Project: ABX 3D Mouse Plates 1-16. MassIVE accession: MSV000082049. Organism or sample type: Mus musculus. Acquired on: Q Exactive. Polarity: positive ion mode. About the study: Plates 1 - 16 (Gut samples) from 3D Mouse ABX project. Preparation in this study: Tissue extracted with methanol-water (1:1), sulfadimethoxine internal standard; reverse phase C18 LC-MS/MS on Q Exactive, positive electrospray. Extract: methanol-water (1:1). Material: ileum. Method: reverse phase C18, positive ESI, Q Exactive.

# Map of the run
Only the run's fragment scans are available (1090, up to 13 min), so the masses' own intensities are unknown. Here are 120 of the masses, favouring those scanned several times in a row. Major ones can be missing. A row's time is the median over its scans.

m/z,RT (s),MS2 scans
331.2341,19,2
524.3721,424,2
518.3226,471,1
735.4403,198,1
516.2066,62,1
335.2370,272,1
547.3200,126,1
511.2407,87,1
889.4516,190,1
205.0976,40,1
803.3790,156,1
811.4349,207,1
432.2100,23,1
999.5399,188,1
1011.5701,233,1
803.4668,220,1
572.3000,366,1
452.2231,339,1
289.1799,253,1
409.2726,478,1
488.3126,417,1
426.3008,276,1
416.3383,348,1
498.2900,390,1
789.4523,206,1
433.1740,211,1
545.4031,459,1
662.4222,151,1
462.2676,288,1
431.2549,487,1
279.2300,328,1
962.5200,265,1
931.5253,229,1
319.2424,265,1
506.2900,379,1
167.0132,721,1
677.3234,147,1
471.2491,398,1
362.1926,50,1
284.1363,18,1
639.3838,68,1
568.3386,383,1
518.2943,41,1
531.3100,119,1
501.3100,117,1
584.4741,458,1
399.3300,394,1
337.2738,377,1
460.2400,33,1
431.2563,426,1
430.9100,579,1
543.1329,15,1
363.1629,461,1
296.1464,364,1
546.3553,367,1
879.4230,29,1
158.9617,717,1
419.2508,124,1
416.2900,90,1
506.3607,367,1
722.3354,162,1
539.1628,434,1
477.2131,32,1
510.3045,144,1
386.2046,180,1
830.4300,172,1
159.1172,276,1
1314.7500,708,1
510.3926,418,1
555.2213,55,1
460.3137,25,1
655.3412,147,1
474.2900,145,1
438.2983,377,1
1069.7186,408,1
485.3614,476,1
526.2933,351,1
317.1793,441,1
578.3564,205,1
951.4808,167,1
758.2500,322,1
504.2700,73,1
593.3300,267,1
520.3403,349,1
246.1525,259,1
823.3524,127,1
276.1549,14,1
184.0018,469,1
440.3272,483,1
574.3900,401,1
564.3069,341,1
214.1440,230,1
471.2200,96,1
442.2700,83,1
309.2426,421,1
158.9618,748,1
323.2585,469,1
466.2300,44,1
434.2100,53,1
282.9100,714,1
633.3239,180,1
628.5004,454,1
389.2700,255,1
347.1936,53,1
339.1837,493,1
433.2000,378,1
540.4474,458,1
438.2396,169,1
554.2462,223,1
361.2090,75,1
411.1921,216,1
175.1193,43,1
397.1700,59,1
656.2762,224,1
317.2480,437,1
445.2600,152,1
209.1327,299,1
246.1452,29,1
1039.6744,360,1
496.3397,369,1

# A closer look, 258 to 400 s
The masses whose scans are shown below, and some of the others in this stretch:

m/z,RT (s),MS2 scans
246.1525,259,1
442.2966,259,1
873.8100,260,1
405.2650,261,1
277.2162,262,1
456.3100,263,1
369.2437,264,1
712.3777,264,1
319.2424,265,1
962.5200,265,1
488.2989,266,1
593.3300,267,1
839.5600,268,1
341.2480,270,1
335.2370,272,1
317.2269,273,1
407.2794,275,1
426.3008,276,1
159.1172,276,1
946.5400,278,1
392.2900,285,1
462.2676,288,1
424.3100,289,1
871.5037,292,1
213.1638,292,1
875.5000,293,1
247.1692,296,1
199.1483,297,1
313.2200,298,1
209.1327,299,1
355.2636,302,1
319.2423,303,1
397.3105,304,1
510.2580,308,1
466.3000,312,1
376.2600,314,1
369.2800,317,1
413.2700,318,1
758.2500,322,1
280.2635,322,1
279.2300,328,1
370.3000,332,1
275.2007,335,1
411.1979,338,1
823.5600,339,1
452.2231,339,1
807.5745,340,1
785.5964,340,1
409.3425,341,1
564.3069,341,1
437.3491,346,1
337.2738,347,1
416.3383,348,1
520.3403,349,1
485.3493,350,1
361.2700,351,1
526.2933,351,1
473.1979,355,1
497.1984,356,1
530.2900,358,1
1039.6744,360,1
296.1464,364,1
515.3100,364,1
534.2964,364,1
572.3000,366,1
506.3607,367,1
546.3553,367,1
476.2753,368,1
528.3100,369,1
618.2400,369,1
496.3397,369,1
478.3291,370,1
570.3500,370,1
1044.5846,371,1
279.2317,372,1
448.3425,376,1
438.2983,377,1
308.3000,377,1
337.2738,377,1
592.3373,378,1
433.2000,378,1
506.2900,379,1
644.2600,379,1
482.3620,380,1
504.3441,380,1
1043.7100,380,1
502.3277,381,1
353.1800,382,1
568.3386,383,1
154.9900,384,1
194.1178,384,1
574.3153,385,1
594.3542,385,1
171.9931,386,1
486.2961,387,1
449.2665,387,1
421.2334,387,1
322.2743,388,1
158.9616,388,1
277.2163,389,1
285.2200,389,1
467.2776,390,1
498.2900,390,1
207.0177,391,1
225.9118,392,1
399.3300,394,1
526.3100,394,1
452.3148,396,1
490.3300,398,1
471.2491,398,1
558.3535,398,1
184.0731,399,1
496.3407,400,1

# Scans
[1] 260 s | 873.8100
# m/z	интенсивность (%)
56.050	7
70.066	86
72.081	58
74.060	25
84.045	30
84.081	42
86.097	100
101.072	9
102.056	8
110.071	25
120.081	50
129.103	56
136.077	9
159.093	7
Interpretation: Low-mass fragments fit 136.077 C8H10NO+, 120.081 C8H10N+, 110.071 C5H8N3+, 102.056 C4H8NO2+, 101.072 C4H9N2O+, 86.097 C5H12N+, 84.081 C5H10N+, 84.045 C4H6NO+, 74.060 C3H8NO+, 72.081 C4H10N+, 70.066 C4H8N+, 56.050 C3H6N+. No formula scored well. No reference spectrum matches.

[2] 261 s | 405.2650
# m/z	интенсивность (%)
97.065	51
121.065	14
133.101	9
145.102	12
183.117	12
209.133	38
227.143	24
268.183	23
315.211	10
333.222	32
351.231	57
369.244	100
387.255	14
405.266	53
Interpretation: Tentatively 7alpha,12alpha-dihydroxy-3-oxochol-4-en-24-oate, CC(CCC(=O)O)C1CCC2C3C(O)CC4=CC(=O)CCC4(C)C3CC(O)C12C or a related isomer (C24H36O5, [M+H]+). Likely class: Steroids and steroid derivatives.
Peak assignments: m/z 97.065 C6H9O+; m/z 121.065 C8H9O+; m/z 133.101 C10H13+; m/z 145.102 C11H13+; m/z 183.117 C14H15+; m/z 209.133 C16H17+; m/z 227.143 C16H19O+ (loss of C8H18O4); m/z 268.183 C19H24O+•; m/z 315.211 C24H27+; m/z 333.222 C24H29O+; m/z 351.231 C24H31O2+ (loss of 3 H2O); m/z 369.244 C24H33O3+ (loss of 2 H2O); m/z 387.255 C24H35O4+ (loss of H2O); m/z 405.266 C24H37O5+ (precursor)
Ranked candidates for C24H36O5 [M+H]+: 7alpha,12alpha-dihydroxy-3-oxochol-4-en-24-oate, CC(CCC(=O)O)C1CCC2C3C(O)CC4=CC(=O)CCC4(C)C3CC(O)C12C (0.36); 3alpha,12alpha-Dihydroxy-6-oxo-5beta-chol-7-en-24-oic Acid, CC(CCC(=O)O)C1CCC2C3=CC(=O)C4CC(O)CCC4(C)C3CC(O)C21C (0.12); other (0.52)

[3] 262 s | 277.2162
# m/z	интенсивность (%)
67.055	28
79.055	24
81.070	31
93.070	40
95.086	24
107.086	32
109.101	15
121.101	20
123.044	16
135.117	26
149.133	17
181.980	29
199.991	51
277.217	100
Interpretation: Ion formula C18H29O2+; adduct and structure open. Likely class: Fatty Acyls.
Peak assignments: m/z 67.055 C5H7+; m/z 79.055 C6H7+ (loss of C12H22O2); m/z 81.070 C6H9+ (loss of C12H20O2); m/z 93.070 C7H9+ (loss of C11H20O2); m/z 95.086 C7H11+ (loss of C11H18O2); m/z 107.086 C8H11+ (loss of C10H18O2); m/z 109.101 C8H13+ (loss of C10H16O2); m/z 121.101 C9H13+ (loss of C9H16O2); m/z 123.044 C7H7O2+ (loss of C11H22); m/z 135.117 C10H15+ (loss of C8H14O2); m/z 149.133 C11H17+ (loss of C7H12O2); m/z 277.217 C18H29O2+ (precursor)

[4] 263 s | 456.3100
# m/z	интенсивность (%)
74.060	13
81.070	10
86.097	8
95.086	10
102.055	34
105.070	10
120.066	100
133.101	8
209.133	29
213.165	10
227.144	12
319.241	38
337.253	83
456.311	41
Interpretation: Ion C28H42NO4+, likely [M+H-2H2O]+ of C28H45NO6; structure open. Likely class: Steroids and steroid derivatives.
Peak assignments: m/z 74.060 C3H8NO+; m/z 81.070 C6H9+; m/z 86.097 C5H12N+; m/z 95.086 C7H11+; m/z 102.055 C4H8NO2+; m/z 105.070 C8H9+; m/z 120.066 C4H10NO3+; m/z 133.101 C10H13+; m/z 209.133 C16H17+; m/z 227.144 C16H19O+; m/z 337.253 C24H33O+ (loss of C4H9NO3); m/z 456.311 C28H42NO4+ (precursor)

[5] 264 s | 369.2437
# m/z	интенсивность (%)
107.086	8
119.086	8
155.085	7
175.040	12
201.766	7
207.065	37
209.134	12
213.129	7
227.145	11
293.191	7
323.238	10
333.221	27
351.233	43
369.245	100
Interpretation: Best ion formula, uncertain: C24H33O3+.
Peak assignments: m/z 107.086 C8H11+; m/z 119.086 C9H11+; m/z 155.085 C12H11+; m/z 175.040 C10H7O3+ (loss of C14H26); m/z 293.191 C21H25O+ (loss of C3H8O2); m/z 323.238 C23H31O+ (loss of CH2O2); m/z 333.221 C24H29O+ (loss of 2 H2O); m/z 351.233 C24H31O2+ (loss of H2O); m/z 369.245 C24H33O3+ (precursor)

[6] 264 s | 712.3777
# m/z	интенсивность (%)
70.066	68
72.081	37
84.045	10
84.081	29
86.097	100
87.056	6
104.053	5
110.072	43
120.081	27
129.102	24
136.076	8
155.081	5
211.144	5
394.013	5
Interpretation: Low-mass fragments fit 136.076 C8H10NO+, 120.081 C8H10N+, 110.072 C5H8N3+, 87.056 C3H7N2O+, 86.097 C5H12N+, 84.081 C5H10N+, 84.045 C4H6NO+, 72.081 C4H10N+, 70.066 C4H8N+. No formula scored well. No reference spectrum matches.

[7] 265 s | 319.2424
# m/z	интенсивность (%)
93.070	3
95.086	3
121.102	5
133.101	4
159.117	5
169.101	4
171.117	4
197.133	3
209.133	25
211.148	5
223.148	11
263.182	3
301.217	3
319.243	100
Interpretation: Best ion formula, uncertain: C24H31+.
Peak assignments: m/z 93.070 C7H9+; m/z 95.086 C7H11+; m/z 121.102 C9H13+ (loss of C15H18); m/z 133.101 C10H13+ (loss of C14H18); m/z 159.117 C12H15+ (loss of C12H16); m/z 169.101 C13H13+ (loss of C11H18); m/z 171.117 C13H15+ (loss of C11H16); m/z 197.133 C15H17+ (loss of C9H14); m/z 209.133 C16H17+ (loss of C8H14); m/z 211.148 C16H19+ (loss of C8H12); m/z 223.148 C17H19+ (loss of C7H12); m/z 319.243 C24H31+ (precursor)

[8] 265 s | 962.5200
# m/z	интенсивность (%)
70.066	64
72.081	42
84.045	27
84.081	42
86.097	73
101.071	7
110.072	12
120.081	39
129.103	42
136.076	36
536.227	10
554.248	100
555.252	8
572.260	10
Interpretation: Low-mass fragments fit 136.076 C8H10NO+, 120.081 C8H10N+, 110.072 C5H8N3+, 101.071 C4H9N2O+, 86.097 C5H12N+, 84.081 C5H10N+, 84.045 C4H6NO+, 72.081 C4H10N+, 70.066 C4H8N+. No formula scored well. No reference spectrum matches.

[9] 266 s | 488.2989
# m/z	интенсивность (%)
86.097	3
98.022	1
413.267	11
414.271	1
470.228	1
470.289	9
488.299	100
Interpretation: Likely glycocholic acid, CC(CCC(=O)NCC(=O)O)C1CCC2C3C(O)CC4CC(O)CCC4(C)C3CC(O)C12C or a close isomer (C26H43NO6, [M+Na]+). Likely class: Steroids and steroid derivatives.
Peak assignments: m/z 86.097 C5H12N+; m/z 98.022 C2H5NNaO2+; m/z 413.267 C24H38NaO4+ (loss of C2H5NO2); m/z 470.289 C26H41NNaO5+ (loss of H2O); m/z 488.299 C26H43NNaO6+ (precursor)
Ranked candidates for C26H43NO6 [M+Na]+: glycocholic acid, CC(CCC(=O)NCC(=O)O)C1CCC2C3C(O)CC4CC(O)CCC4(C)C3CC(O)C12C (0.37); CC(CCC(=O)NCC(=O)O)C1CCC2C3CC(O)C4CC(O)CCC4(C)C3CC(O)C12C (0.11); CC(CCC(=O)NCC(=O)O)C1CCC2C3(O)CCC4CC(O)CCC4(C)C3CC(O)C12C (0.05); other (0.47)

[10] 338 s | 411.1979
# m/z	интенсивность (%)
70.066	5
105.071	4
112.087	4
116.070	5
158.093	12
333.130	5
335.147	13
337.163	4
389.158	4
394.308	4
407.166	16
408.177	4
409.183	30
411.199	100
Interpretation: Low-mass fragments fit 158.093 C6H12N3O2+, 116.070 C5H10NO2+, 112.087 C5H10N3+, 105.071 C8H9+, 70.066 C4H8N+. No formula scored well. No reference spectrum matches.

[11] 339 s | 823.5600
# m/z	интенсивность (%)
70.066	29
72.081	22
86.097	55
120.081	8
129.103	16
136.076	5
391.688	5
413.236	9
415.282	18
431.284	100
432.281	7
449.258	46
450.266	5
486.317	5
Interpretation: Best ion formula, uncertain: C38H85N2O12P2+. Another ion of the same compound would help confirm this.
Peak assignments: m/z 70.066 C4H8N+; m/z 72.081 C4H10N+; m/z 86.097 C5H12N+; m/z 120.081 C8H10N+; m/z 136.076 C8H10NO+

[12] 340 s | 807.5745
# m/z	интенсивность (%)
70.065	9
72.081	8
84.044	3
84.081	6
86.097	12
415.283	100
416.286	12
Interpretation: Low-mass fragments fit 86.097 C5H12N+, 84.081 C5H10N+, 72.081 C4H10N+, 70.065 C4H8N+. No formula scored well. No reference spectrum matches.

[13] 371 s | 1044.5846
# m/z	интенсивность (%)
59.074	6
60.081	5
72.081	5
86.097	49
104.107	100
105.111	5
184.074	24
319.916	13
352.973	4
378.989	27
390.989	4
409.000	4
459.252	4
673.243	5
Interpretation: Low-mass fragments fit 104.107 C5H14NO+, 86.097 C5H12N+, 72.081 C4H10N+. No formula scored well. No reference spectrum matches.

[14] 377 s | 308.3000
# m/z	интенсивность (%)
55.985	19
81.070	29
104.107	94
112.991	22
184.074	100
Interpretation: Low-mass fragments fit 104.107 C5H14NO+, 81.070 C6H9+. No formula scored well. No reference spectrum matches.

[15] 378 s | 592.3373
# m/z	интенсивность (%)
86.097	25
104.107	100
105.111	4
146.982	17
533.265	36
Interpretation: Likely the lipid LPC 22:5 (C30H52NO7P, [M+Na]+).
Peak assignments: m/z 86.097 C5H12N+; m/z 104.107 C5H14NO+; m/z 146.982 C2H5NaO4P+; m/z 533.265 C27H43NaO7P+ (loss of C3H9N)

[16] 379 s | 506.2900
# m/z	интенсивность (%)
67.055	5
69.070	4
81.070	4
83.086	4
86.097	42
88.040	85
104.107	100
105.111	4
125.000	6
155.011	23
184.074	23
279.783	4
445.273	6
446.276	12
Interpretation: Tentatively the lipid LPS O-18:3 (C24H44NO8P, [M+H]+).
Peak assignments: m/z 67.055 C5H7+; m/z 69.070 C5H9+; m/z 81.070 C6H9+; m/z 83.086 C6H11+; m/z 86.097 C5H12N+; m/z 88.040 C3H6NO2+; m/z 104.107 C5H14NO+; m/z 125.000 C2H6O4P+; m/z 155.011 C3H8O5P+; m/z 184.074 C5H15NO4P+; m/z 445.273 C23H42O6P+ (loss of CH3NO2)

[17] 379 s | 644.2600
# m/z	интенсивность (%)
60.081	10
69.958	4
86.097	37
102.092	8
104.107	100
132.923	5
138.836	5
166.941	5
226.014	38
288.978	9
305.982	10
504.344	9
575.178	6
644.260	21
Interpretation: Low-mass fragments fit 104.107 C5H14NO+, 102.092 C5H12NO+, 86.097 C5H12N+, 60.081 C3H10N+. No formula scored well. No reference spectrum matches.

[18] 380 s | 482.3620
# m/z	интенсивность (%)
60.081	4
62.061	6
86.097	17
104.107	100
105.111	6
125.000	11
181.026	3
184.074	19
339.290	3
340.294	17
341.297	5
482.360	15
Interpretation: LPC O-16:0, C24H52NO6P, [M+H]+ (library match). (ether lysophosphatidylcholine).
Peak assignments: m/z 60.081 C3H10N+; m/z 86.097 C5H12N+; m/z 104.107 C5H14NO+; m/z 125.000 C2H6O4P+; m/z 184.074 C5H15NO4P+; m/z 482.360 C24H53NO6P+ (precursor)

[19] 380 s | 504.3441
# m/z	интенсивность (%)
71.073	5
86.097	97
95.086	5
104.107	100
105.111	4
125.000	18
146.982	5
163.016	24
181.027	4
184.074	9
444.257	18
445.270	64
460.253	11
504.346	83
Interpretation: Appears at about the same time as scan 18, and the two masses fit one molecule, C24H52NO6P, as [M+H]+ there and [M+Na]+ here. Tentatively the lipid LPC O-16:0 (C24H52NO6P, [M+Na]+). Another ion of the same compound would help confirm this.
Peak assignments: m/z 86.097 C5H12N+; m/z 95.086 C7H11+; m/z 104.107 C5H14NO+; m/z 146.982 C2H5NaO4P+; m/z 445.270 C21H43NaO6P+ (loss of C3H9N); m/z 504.346 C24H52NNaO6P+ (precursor)

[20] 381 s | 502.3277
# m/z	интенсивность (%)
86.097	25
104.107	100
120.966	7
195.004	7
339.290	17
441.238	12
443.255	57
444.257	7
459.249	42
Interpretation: Ion C24H50NNaO6P+, likely [M+Na]+ of C24H50NO6P; structure open. Likely class: Glycerophospholipids.
Peak assignments: m/z 86.097 C5H12N+; m/z 104.107 C5H14NO+; m/z 195.004 C3H9NaO6P+; m/z 339.290 C21H39O3+; m/z 443.255 C21H41NaO6P+ (loss of C3H9N)

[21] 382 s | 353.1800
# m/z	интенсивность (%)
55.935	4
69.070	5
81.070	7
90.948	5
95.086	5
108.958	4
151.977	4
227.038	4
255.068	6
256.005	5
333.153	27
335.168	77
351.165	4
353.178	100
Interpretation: Low-mass fragments fit 95.086 C7H11+, 81.070 C6H9+, 69.070 C5H9+. Formula candidates: C19H29O4S+ 0.46. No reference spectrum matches.

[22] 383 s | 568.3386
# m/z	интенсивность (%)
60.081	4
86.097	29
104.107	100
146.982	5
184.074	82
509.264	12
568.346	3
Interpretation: Tentatively the lipid LPC 22:6 (C30H50NO7P, [M+H]+).
Peak assignments: m/z 86.097 C5H12N+; m/z 104.107 C5H14NO+; m/z 184.074 C5H15NO4P+; m/z 568.346 C30H51NO7P+ (precursor)

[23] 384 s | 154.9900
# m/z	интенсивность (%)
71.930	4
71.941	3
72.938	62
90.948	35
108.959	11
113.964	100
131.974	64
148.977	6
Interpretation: Likely inorganic or metal-containing ion.

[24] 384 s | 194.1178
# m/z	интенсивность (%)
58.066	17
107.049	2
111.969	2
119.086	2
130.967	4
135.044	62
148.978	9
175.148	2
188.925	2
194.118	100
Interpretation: [M]+ of C11H16NO2; best candidate, uncertain: (4-carboxyphenyl)methyl-trimethylazanium, C[N+](C)(C)Cc1ccc(C(=O)O)cc1.
Peak assignments: m/z 58.066 C3H8N+ (loss of C8H8O2); m/z 135.044 C8H7O2+ (loss of C3H9N); m/z 194.118 C11H16NO2+ (precursor)
Ranked candidates for C11H16NO2 [M]+: (4-carboxyphenyl)methyl-trimethylazanium, C[N+](C)(C)Cc1ccc(C(=O)O)cc1 (0.56); (3-carboxyphenyl)methyl-trimethylazanium, C[N+](C)(C)Cc1cccc(C(=O)O)c1 (0.06); other (0.38)

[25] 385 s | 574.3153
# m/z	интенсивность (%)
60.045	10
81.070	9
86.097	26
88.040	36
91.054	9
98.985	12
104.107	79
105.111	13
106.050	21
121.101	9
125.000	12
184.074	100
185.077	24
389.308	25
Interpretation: Likely the lipid LPS 22:4 (C28H48NO9P, [M+H]+).
Peak assignments: m/z 60.045 C2H6NO+; m/z 81.070 C6H9+; m/z 86.097 C5H12N+; m/z 88.040 C3H6NO2+; m/z 91.054 C7H7+; m/z 98.985 H4O4P+; m/z 104.107 C5H14NO+; m/z 106.050 C3H8NO3+; m/z 121.101 C9H13+; m/z 125.000 C2H6O4P+; m/z 184.074 C5H15NO4P+

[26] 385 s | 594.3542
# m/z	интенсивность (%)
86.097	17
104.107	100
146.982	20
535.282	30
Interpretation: Tentatively the lipid LPC 22:4 (C30H54NO7P, [M+Na]+).
Peak assignments: m/z 86.097 C5H12N+; m/z 104.107 C5H14NO+; m/z 146.982 C2H5NaO4P+; m/z 535.282 C27H45NaO7P+ (loss of C3H9N)

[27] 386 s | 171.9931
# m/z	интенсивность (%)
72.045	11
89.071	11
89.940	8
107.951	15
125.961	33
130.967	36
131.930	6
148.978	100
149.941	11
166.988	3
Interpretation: Likely inorganic or metal-containing ion.

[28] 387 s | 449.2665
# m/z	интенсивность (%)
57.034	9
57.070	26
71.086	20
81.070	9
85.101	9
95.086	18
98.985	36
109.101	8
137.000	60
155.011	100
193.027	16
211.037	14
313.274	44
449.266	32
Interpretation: Best ion formula, uncertain: C22H42O7P+. Another ion of the same compound would help confirm this.
Peak assignments: m/z 57.034 C3H5O+; m/z 57.070 C4H9+; m/z 71.086 C5H11+; m/z 81.070 C6H9+; m/z 85.101 C6H13+; m/z 95.086 C7H11+; m/z 98.985 H4O4P+; m/z 109.101 C8H13+; m/z 137.000 C3H6O4P+; m/z 155.011 C3H8O5P+; m/z 193.027 C6H10O5P+; m/z 211.037 C6H12O6P+; m/z 313.274 C19H37O3+ (loss of C3H5O4P); m/z 449.266 C22H42O7P+ (precursor)

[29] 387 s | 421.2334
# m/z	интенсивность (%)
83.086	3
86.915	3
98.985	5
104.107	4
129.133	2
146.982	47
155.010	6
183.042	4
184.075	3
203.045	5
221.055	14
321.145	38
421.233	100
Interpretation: Likely Tri(butoxyethyl)phosphate, CCCCOCCOP(=O)(OCCOCCCC)OCCOCCCC (C18H39O7P, [M+Na]+). Likely class: Organic phosphoric acids and derivatives.
Peak assignments: m/z 83.086 C6H11+; m/z 146.982 C2H5NaO4P+; m/z 203.045 C6H13NaO4P+; m/z 221.055 C6H15NaO5P+; m/z 321.145 C12H27NaO6P+ (loss of C6H12O); m/z 421.233 C18H39NaO7P+ (precursor)
Ranked candidates for C18H39O7P [M+Na]+: Tri(butoxyethyl)phosphate, CCCCOCCOP(=O)(OCCOCCCC)OCCOCCCC (0.84); tris[2-(2-methylpropoxy)ethyl] phosphate, CC(C)COCCOP(=O)(OCCOCC(C)C)OCCOCC(C)C (0.03); other (0.13)

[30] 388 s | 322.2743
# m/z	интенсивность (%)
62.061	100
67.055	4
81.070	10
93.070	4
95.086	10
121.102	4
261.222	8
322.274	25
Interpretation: Tentatively the lipid NAE 18:3 (C20H35NO2, [M+H]+).
Peak assignments: m/z 62.061 C2H8NO+; m/z 67.055 C5H7+; m/z 81.070 C6H9+; m/z 95.086 C7H11+; m/z 261.222 C18H29O+ (loss of C2H7NO); m/z 322.274 C20H36NO2+ (precursor)

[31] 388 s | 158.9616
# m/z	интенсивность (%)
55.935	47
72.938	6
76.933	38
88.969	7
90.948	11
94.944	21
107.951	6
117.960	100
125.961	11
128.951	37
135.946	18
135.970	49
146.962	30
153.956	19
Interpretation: Likely salt cluster ion.

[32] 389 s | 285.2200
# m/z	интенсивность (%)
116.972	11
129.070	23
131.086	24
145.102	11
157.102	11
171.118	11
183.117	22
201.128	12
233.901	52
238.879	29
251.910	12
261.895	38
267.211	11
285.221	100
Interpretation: Best ion formula, uncertain: C20H29O+.

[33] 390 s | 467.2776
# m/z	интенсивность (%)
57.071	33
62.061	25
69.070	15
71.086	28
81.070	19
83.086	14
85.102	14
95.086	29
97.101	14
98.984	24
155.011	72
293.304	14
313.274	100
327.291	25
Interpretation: Best ion formula, uncertain: C22H44O8P+. This scan alone may not settle the call.
Peak assignments: m/z 57.071 C4H9+; m/z 69.070 C5H9+; m/z 71.086 C5H11+; m/z 81.070 C6H9+; m/z 83.086 C6H11+; m/z 85.102 C6H13+; m/z 95.086 C7H11+; m/z 97.101 C7H13+; m/z 98.984 H4O4P+; m/z 155.011 C3H8O5P+; m/z 313.274 C19H37O3+ (loss of C3H7O5P); m/z 327.291 C20H39O3+ (loss of C2H5O5P)

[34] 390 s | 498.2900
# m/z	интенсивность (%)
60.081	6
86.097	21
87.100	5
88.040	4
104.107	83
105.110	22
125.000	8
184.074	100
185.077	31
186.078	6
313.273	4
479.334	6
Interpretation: Low-mass fragments fit 104.107 C5H14NO+, 86.097 C5H12N+, 60.081 C3H10N+. No formula scored well. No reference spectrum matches.

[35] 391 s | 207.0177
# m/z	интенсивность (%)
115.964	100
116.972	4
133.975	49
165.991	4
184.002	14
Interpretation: Likely inorganic or metal-containing ion.

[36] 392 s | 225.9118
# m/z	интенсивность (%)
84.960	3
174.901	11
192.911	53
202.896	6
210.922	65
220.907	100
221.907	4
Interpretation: Likely inorganic or metal-containing ion.

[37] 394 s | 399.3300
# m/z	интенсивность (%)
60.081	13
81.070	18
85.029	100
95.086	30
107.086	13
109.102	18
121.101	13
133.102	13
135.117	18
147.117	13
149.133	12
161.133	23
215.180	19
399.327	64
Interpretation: Low-mass fragments fit 161.133 C12H17+, 149.133 C11H17+, 147.117 C11H15+, 135.117 C10H15+, 133.102 C10H13+, 121.101 C9H13+, 109.102 C8H13+, 107.086 C8H11+, 95.086 C7H11+, 85.029 C4H5O2+, 81.070 C6H9+, 60.081 C3H10N+. No formula scored well. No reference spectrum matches.

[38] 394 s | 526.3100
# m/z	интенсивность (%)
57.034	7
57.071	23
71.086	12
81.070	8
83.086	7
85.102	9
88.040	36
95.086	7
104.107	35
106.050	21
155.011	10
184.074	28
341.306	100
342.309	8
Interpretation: Low-mass fragments fit 106.050 C3H8NO3+, 104.107 C5H14NO+, 95.086 C7H11+, 88.040 C3H6NO2+, 85.102 C6H13+, 83.086 C6H11+, 81.070 C6H9+, 71.086 C5H11+, 57.071 C4H9+, 57.034 C3H5O+. No formula scored well. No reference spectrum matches.

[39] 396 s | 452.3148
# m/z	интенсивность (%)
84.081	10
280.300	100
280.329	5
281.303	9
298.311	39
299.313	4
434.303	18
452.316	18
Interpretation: Tentatively the lipid LPE O-17:1 (C22H46NO6P, [M+H]+).
Peak assignments: m/z 84.081 C5H10N+; m/z 280.300 C19H38N+ (loss of C3H9O6P); m/z 298.311 C19H40NO+ (loss of C3H7O5P); m/z 434.303 C22H45NO5P+ (loss of H2O); m/z 452.316 C22H47NO6P+ (precursor)

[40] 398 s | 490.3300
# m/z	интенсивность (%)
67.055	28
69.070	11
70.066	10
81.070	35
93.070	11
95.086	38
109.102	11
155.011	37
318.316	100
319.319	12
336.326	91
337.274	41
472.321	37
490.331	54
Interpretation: Likely the lipid LPE O-20:3 (C25H48NO6P, [M+H]+).
Peak assignments: m/z 67.055 C5H7+; m/z 69.070 C5H9+; m/z 70.066 C4H8N+; m/z 81.070 C6H9+; m/z 93.070 C7H9+; m/z 95.086 C7H11+; m/z 109.102 C8H13+; m/z 155.011 C3H8O5P+; m/z 318.316 C22H40N+ (loss of C3H9O6P); m/z 336.326 C22H42NO+ (loss of C3H7O5P); m/z 337.274 C21H37O3+ (loss of C4H12NO3P); m/z 472.321 C25H47NO5P+ (loss of H2O); m/z 490.331 C25H49NO6P+ (precursor)

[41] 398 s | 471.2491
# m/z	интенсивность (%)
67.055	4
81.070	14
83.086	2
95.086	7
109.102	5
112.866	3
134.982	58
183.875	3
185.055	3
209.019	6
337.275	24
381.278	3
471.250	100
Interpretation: Tentatively CCCCCC=CCC=CCCCCCCCC(=O)OCC(O)COP(=O)(O)OC or a related isomer (C22H41O7P, [M+Na]+). Likely class: Glycerophospholipids.
Peak assignments: m/z 67.055 C5H7+; m/z 81.070 C6H9+; m/z 83.086 C6H11+; m/z 95.086 C7H11+; m/z 109.102 C8H13+; m/z 134.982 CH5NaO4P+; m/z 209.019 C4H11NaO6P+; m/z 337.275 C21H37O3+ (loss of CH4NaO4P); m/z 471.250 C22H41NaO7P+ (precursor)

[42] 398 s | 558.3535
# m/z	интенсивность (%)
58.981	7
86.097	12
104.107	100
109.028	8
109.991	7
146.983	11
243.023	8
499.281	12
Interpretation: Tentatively the lipid LPC 19:1 (C27H54NO7P, [M+Na]+).
Peak assignments: m/z 86.097 C5H12N+; m/z 104.107 C5H14NO+; m/z 109.028 C6H5O2+; m/z 146.983 C2H5NaO4P+; m/z 499.281 C24H45NaO7P+ (loss of C3H9N)

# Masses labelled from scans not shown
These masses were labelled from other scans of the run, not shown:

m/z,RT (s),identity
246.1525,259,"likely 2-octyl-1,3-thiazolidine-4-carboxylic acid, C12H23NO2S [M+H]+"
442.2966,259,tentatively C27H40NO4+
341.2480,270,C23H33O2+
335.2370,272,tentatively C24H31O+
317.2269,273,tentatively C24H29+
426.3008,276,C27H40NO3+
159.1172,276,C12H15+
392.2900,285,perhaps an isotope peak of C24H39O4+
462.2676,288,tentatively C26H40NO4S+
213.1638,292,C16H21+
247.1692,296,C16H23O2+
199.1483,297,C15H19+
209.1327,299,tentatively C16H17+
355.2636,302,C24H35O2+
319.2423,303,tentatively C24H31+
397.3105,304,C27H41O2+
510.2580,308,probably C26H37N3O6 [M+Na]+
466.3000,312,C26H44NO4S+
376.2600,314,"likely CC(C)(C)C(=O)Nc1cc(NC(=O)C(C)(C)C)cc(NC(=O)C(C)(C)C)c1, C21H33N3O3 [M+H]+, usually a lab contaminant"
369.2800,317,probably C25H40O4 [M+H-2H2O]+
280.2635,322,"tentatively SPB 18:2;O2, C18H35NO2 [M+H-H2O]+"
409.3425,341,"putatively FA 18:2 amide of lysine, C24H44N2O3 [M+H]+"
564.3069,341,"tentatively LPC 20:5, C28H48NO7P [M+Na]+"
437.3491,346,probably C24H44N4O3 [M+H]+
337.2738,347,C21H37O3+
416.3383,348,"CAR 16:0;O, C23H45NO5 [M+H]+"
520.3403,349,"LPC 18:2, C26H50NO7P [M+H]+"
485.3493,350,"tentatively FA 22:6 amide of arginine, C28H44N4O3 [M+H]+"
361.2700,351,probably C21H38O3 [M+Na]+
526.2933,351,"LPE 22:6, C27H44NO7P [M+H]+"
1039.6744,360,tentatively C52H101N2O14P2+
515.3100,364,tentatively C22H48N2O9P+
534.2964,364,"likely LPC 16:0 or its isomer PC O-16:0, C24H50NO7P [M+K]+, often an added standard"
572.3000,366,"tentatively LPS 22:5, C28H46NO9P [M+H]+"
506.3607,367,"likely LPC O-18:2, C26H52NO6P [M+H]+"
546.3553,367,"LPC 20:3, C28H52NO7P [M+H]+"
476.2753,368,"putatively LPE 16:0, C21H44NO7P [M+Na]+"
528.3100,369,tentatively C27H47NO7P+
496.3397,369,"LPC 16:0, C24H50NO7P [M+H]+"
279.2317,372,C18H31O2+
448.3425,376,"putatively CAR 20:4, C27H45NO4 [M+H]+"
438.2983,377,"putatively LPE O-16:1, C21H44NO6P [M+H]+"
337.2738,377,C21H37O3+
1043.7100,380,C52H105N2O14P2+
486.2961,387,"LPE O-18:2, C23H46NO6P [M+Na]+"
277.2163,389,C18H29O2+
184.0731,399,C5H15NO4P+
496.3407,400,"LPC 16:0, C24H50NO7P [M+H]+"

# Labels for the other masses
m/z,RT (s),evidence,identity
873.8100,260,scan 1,no label
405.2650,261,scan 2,"tentatively 7alpha,12alpha-dihydroxy-3-oxochol-4-en-24-oate or an isomer, C24H36O5 [M+H]+"
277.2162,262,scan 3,C18H29O2+
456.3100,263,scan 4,probably C28H45NO6 [M+H-2H2O]+
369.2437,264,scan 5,tentatively C24H33O3+
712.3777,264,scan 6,no label
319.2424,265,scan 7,tentatively C24H31+
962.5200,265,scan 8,no label
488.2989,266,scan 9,"likely glycocholic acid or an isomer, C26H43NO6 [M+Na]+"
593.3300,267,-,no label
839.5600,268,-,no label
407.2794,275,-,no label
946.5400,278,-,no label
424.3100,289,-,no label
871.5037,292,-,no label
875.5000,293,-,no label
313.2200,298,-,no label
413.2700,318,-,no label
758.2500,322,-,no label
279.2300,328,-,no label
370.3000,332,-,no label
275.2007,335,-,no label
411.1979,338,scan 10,no label
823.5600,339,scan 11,tentatively C38H85N2O12P2+
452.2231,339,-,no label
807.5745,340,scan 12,no label
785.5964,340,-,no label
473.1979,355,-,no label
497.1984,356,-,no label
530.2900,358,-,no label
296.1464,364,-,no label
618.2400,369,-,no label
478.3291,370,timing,probably [M+H-H2O]+ of the molecule that gives 496.3397 (LPC 16:0)
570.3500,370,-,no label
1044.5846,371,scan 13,no label
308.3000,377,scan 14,no label
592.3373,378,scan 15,"likely LPC 22:5, C30H52NO7P [M+Na]+"
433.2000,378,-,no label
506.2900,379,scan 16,"tentatively LPS O-18:3, C24H44NO8P [M+H]+"
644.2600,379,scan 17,no label
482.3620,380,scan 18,"putatively LPC O-16:0, C24H52NO6P [M+H]+"
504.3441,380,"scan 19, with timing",probably [M+Na]+ of the molecule that gives 482.3620 (putatively LPC O-16:0)
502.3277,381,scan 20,probably C24H50NO6P [M+Na]+
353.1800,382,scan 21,no label
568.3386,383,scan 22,"tentatively LPC 22:6, C30H50NO7P [M+H]+"
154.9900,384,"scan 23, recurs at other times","probably an inorganic or metal-containing ion (perhaps background, or a peak's tail)"
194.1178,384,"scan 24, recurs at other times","tentatively (4-carboxyphenyl)methyl-trimethylazanium, C11H16NO2 [M]+, usually a lab contaminant (perhaps background, or a peak's tail)"
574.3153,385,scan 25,"likely LPS 22:4, C28H48NO9P [M+H]+"
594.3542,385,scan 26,"tentatively LPC 22:4, C30H54NO7P [M+Na]+"
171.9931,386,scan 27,probably an inorganic or metal-containing ion
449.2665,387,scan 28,tentatively C22H42O7P+
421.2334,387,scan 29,"likely Tri(butoxyethyl)phosphate, C18H39O7P [M+Na]+, usually a lab contaminant"
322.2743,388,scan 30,"tentatively NAE 18:3, C20H35NO2 [M+H]+"
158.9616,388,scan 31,probably a salt cluster ion
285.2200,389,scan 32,tentatively C20H29O+
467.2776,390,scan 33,tentatively C22H44O8P+
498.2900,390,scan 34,no label
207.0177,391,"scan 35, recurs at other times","probably an inorganic or metal-containing ion (perhaps background, or a peak's tail)"
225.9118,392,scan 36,probably an inorganic or metal-containing ion
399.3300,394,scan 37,no label
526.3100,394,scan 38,no label
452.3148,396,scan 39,"tentatively LPE O-17:1, C22H46NO6P [M+H]+"
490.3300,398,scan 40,"likely LPE O-20:3, C25H48NO6P [M+H]+"
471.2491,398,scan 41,"tentatively CCCCCC=CCC=CCCCCCCCC(=O)OCC(O)COP(=O)(O)OC or an isomer, C22H41O7P [M+Na]+"
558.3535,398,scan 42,"tentatively LPC 19:1, C27H54NO7P [M+Na]+"

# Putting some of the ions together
- At 369 s, 2 masses probably come from one molecule, LPC 16:0 (C24H50NO7P): 496.3397 [M+H]+ and 478.3291 [M+H-H2O]+.
- At 380 s, 2 masses probably come from one molecule, putatively LPC O-16:0 (C24H52NO6P): 482.3620 [M+H]+ and 504.3441 [M+Na]+.